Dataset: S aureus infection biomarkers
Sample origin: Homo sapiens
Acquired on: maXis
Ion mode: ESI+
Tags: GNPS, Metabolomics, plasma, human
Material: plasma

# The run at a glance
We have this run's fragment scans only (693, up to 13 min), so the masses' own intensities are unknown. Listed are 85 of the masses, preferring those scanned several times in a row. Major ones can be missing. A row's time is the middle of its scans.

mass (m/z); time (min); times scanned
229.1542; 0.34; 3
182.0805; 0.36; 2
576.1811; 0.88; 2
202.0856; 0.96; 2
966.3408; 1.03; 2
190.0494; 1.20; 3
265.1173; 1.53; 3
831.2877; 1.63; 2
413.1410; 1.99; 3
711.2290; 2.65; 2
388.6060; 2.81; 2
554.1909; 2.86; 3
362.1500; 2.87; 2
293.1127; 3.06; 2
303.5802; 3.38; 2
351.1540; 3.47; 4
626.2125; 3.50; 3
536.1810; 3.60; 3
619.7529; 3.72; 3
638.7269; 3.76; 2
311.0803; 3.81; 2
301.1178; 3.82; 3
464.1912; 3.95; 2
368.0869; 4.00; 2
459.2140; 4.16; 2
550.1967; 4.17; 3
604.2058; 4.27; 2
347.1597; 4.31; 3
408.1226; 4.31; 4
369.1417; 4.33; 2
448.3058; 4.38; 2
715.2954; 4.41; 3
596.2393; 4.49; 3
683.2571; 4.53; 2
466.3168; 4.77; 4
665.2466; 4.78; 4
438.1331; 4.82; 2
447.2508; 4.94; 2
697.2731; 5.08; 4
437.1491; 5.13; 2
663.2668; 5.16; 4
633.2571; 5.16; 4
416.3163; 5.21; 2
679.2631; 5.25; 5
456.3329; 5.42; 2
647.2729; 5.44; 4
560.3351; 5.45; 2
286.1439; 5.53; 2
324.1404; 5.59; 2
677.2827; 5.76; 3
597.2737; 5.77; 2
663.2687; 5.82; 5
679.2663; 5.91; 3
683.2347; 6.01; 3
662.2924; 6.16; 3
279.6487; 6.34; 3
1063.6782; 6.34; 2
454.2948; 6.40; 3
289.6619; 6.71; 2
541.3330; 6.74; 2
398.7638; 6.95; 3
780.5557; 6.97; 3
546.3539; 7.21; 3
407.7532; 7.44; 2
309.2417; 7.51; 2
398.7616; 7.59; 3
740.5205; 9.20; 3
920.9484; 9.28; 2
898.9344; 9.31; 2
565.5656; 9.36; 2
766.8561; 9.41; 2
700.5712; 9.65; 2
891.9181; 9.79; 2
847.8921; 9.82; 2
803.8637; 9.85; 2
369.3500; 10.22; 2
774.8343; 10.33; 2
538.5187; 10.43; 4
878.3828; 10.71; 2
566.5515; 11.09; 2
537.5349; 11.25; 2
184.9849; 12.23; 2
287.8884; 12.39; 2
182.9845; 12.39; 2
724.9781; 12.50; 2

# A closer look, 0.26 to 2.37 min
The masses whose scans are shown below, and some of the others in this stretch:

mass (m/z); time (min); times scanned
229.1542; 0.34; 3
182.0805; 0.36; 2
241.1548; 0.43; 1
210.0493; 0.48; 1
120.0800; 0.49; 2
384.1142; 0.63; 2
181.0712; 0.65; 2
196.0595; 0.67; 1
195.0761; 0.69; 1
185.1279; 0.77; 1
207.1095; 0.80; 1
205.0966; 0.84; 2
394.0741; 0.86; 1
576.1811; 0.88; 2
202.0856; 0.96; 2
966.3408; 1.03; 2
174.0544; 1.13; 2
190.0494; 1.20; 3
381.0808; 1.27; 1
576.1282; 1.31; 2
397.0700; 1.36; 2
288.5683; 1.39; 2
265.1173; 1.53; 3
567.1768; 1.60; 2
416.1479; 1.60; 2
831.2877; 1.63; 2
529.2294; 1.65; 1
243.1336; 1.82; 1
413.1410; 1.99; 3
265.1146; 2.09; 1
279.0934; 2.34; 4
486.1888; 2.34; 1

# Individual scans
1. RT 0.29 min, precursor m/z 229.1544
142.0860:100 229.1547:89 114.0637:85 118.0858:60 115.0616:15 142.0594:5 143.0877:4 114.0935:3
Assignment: Tentatively Tmap, CC(C(=O)N1CCCC1C(=O)[O-])[N+](C)(C)C (C11H21N2O3, [M]+). A better scan would help confirm this. (p = 0.63).
Ranked candidates for C11H20N2O3 [M]+:
Tmap, CC(C(=O)N1CCCC1C(=O)[O-])[N+](C)(C)C, p=0.63
other, p=0.37
Peaks:
118.0858 = C5H12NO2+
142.0860 = C7H12NO2+
229.1547 = C11H21N2O3+ precursor

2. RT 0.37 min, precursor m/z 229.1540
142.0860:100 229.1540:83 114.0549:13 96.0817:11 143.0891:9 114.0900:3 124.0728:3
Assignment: Tentatively Tmap, CC(C(=O)N1CCCC1C(=O)[O-])[N+](C)(C)C (C11H21N2O3, [M]+). (p = 0.69).
Ranked candidates:
Tmap, CC(C(=O)N1CCCC1C(=O)[O-])[N+](C)(C)C as [M]+, p=0.69
C[N+](C)(C)CCC(=O)N1CCCC1C(=O)O as [M]+ (in silico), p=0.03
other, p=0.28
Peaks:
96.0817 = C6H10N+
114.0549 = C5H8NO2+
142.0860 = C7H12NO2+
229.1540 = C11H21N2O3+ precursor

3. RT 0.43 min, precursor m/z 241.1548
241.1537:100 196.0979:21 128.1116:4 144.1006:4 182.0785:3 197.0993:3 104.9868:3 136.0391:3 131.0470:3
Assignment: Composition C12H21N2O3+; not identified further. A better scan would help confirm this. (p = 0.93).
Peaks:
144.1006 = C7H14NO2+
196.0979 = C10H14NO3+
241.1537 = C12H21N2O3+ precursor

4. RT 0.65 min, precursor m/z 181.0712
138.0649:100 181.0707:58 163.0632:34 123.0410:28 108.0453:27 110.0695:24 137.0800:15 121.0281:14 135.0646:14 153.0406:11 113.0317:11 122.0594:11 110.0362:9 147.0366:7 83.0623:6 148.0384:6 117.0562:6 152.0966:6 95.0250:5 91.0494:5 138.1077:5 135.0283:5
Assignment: Likely Theobromine, Cn1cnc2c1c(=O)[nH]c(=O)n2C (C7H8N4O2, [M+H]+). (p = 0.85).
Ranked candidates for C7H8N4O2 [M+H]+:
Theobromine, Cn1cnc2c1c(=O)[nH]c(=O)n2C, p=0.85
other, p=0.15
Peaks:
95.0250 = C4H3N2O+
108.0453 = C6H6NO+
110.0695 = C5H8N3+
135.0283 = C5H3N4O+
135.0646 = C6H7N4+
138.0649 = C6H8N3O+
153.0406 = C5H5N4O2+
181.0707 = C7H9N4O2+ precursor

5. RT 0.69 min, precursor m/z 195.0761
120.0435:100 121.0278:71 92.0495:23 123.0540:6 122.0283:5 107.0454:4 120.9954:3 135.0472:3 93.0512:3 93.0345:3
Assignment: Likely 4-Aminohippuric acid, Nc1ccc(C(=O)NCC(=O)O)cc1 (C9H10N2O3, [M+H]+). (p = 0.80).
Ranked candidates for C9H10N2O3 [M+H]+:
4-Aminohippuric acid, Nc1ccc(C(=O)NCC(=O)O)cc1, p=0.80
other, p=0.20
Peaks:
92.0495 = C6H6N+ (*c1ccc(N)cc1)
120.0435 = C7H6NO+ (*C(=O)c1ccc(N)cc1)
121.0278 = C7H5O2+
123.0540 = C6H7N2O+

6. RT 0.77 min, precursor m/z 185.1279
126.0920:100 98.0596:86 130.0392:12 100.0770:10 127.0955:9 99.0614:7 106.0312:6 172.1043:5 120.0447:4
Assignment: Likely N-[3-(2-oxopyrrolidin-1-yl)propyl]acetamide, CC(=O)NCCCN1CCCC1=O (C9H16N2O2, [M+H]+). (p = 0.76).
Ranked candidates for C9H16N2O2 [M+H]+:
N-[3-(2-oxopyrrolidin-1-yl)propyl]acetamide, CC(=O)NCCCN1CCCC1=O, p=0.76
other, p=0.24
Peaks:
98.0596 = C5H8NO+
100.0770 = C5H10NO+
126.0920 = C7H12NO+ (*CCCN1CCCC1=O)

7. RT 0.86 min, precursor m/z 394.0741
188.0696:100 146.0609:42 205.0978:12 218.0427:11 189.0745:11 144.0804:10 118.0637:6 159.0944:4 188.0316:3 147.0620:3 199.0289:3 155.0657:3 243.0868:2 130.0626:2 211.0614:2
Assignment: Tentative composition C15H17NNaO10+. Another ion of the same compound would help confirm this. (p = 0.60).
Peaks:
144.0804 = C10H10N+
146.0609 = C9H8NO+
218.0427 = C9H9NNaO4+

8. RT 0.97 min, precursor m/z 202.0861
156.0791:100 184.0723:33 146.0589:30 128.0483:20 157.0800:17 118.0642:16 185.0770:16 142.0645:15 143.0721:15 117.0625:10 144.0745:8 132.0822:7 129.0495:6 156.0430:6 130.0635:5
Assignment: Neutral losses: CH2O2 to 156.0791, C2H4O2 to 142.0645.

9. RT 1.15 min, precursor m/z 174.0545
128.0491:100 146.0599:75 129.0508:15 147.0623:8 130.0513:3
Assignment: Tentatively 2-quinolinecarboxylic acid, O=C(O)c1ccc2ccccc2n1 (C10H7NO2, [M+H]+). (p = 0.64).
Ranked candidates for C10H7NO2 [M+H]+:
2-quinolinecarboxylic acid, O=C(O)c1ccc2ccccc2n1, p=0.64
other, p=0.36
Peaks:
128.0491 = C9H6N+
146.0599 = C9H8NO+

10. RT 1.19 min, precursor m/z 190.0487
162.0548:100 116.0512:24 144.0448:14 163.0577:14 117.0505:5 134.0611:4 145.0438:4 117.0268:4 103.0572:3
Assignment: Neutral losses: CO to 162.0548. Ranked ion formulas (unconfirmed): C10H8NO3+ 0.82. The first would be C10H7NO3 as [M+H]+. Under C10H8NO3+: fragment formulas: 162.0548 C9H8NO2+, 144.0448 C9H6NO+, 134.0611 C8H8NO+. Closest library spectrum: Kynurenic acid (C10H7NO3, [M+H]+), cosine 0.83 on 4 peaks; too weak to name it.

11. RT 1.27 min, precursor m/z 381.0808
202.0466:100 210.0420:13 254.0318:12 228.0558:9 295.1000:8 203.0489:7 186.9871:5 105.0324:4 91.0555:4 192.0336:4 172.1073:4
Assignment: Likely formula C15H18O10 ([M+Na]+, ion C15H18NaO10+). Another ion of the same compound would help confirm this. (p = 0.78).
Peaks:
91.0555 = C7H7+

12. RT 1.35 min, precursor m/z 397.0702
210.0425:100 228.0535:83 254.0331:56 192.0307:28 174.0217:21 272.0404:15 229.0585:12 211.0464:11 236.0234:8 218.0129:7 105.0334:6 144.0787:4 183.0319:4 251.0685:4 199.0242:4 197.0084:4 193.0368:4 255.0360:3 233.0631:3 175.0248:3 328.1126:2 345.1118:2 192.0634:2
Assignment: Ranked ion formulas (unconfirmed): C16H17N2O8S+ 0.22.

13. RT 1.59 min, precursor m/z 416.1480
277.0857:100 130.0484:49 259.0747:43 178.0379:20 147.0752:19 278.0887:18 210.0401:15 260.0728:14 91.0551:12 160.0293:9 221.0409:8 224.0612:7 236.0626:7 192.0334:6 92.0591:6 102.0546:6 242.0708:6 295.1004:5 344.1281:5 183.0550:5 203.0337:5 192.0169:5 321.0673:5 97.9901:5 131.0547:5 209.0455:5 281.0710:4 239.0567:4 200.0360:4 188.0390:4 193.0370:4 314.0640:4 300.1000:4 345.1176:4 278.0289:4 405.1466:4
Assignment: By mass alone: 102.0546 C4H8NO2+. Ranked ion formulas (unconfirmed): C17H26N3O7S+ 0.11.

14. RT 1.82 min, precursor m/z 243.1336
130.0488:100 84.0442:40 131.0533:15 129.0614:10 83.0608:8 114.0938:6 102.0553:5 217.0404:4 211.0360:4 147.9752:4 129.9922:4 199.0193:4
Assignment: Likely formula C11H18N2O4 ([M+H]+, ion C11H19N2O4+). (p = 0.71).
Peaks:
83.0608 = C4H7N2+
84.0442 = C4H6NO+
102.0553 = C4H8NO2+
130.0488 = C5H8NO3+

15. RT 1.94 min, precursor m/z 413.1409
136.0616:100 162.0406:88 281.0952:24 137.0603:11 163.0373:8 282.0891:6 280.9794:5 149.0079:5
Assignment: Likely N6-Threonylcarbamoyladenosine, CC(O)C(NC(=O)Nc1ncnc2c1ncn2C1OC(CO)C(O)C1O)C(=O)O (C15H20N6O8, [M+H]+). (p = 0.74).
Ranked candidates for C15H20N6O8 [M+H]+:
N6-Threonylcarbamoyladenosine, CC(O)C(NC(=O)Nc1ncnc2c1ncn2C1OC(CO)C(O)C1O)C(=O)O, p=0.74
other, p=0.26
Peaks:
137.0603 = C8H9O2+
281.0952 = C9H17N2O8+

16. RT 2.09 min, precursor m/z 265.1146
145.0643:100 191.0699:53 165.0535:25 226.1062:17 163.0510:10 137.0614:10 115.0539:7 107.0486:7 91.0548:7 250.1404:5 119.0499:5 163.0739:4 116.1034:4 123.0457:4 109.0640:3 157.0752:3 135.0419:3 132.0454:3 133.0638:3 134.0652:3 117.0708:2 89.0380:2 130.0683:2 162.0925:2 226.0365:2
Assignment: Likely formula C13H16N2O4 ([M+H]+, ion C13H17N2O4+). (p = 0.74).
Peaks:
91.0548 = C7H7+
107.0486 = C7H7O+
115.0539 = C9H7+
119.0499 = C8H7O+
145.0643 = C10H9O+
163.0510 = C8H7N2O2+
163.0739 = C10H11O2+
165.0535 = C9H9O3+
191.0699 = C11H11O3+
226.1062 = C11H16NO4+

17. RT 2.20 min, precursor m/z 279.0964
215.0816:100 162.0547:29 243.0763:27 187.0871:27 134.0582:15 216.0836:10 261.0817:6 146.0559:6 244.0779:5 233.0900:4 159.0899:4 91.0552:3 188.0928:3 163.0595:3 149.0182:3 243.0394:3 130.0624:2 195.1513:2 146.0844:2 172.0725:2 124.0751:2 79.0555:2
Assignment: Likely formula C13H14N2O5 ([M+H]+, ion C13H15N2O5+). (p = 0.84).
Peaks:
134.0582 = C8H8NO+
162.0547 = C9H8NO2+
187.0871 = C11H11N2O+
215.0816 = C12H11N2O2+
233.0900 = C12H13N2O3+
243.0763 = C13H11N2O3+

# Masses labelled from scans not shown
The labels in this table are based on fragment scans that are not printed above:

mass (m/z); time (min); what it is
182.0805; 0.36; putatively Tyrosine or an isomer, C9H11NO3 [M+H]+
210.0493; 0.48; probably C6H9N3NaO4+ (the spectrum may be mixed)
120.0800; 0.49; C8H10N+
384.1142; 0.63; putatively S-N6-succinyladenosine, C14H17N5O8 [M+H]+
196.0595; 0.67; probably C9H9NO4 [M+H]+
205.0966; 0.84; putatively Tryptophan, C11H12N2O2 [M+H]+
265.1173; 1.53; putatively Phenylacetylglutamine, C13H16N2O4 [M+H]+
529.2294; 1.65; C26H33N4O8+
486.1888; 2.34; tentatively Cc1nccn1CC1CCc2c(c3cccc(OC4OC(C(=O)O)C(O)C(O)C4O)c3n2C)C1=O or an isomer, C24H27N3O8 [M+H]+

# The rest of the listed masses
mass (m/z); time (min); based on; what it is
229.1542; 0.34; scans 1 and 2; tentatively Tmap, C11H21N2O3 [M]+
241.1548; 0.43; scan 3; probably C12H21N2O3+
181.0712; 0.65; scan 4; likely Theobromine, C7H8N4O2 [M+H]+
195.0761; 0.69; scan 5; likely 4-Aminohippuric acid, C9H10N2O3 [M+H]+
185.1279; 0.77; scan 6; likely N-[3-(2-oxopyrrolidin-1-yl)propyl]acetamide, C9H16N2O2 [M+H]+
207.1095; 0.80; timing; probably [M+Na]+ of the molecule that gives 185.1279 (likely N-[3-(2-oxopyrrolidin-1-yl)propyl]acetamide)
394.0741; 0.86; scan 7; tentatively C15H17NNaO10+
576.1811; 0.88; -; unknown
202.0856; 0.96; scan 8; unknown
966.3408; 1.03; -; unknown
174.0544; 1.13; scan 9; tentatively 2-quinolinecarboxylic acid, C10H7NO2 [M+H]+
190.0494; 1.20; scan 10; unknown
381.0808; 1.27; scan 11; probably C15H18O10 [M+Na]+
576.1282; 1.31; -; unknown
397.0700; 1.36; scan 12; unknown
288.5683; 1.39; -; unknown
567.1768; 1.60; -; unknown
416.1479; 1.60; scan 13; unknown
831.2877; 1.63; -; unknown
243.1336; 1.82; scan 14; probably C11H18N2O4 [M+H]+
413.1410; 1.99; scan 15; likely N6-Threonylcarbamoyladenosine, C15H20N6O8 [M+H]+
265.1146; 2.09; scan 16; probably C13H16N2O4 [M+H]+
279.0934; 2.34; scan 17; probably C13H14N2O5 [M+H]+

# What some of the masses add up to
- At 0.77 min, 2 masses probably come from one molecule, likely N-[3-(2-oxopyrrolidin-1-yl)propyl]acetamide (C9H16N2O2): 185.1279 [M+H]+ and 207.1095 [M+Na]+.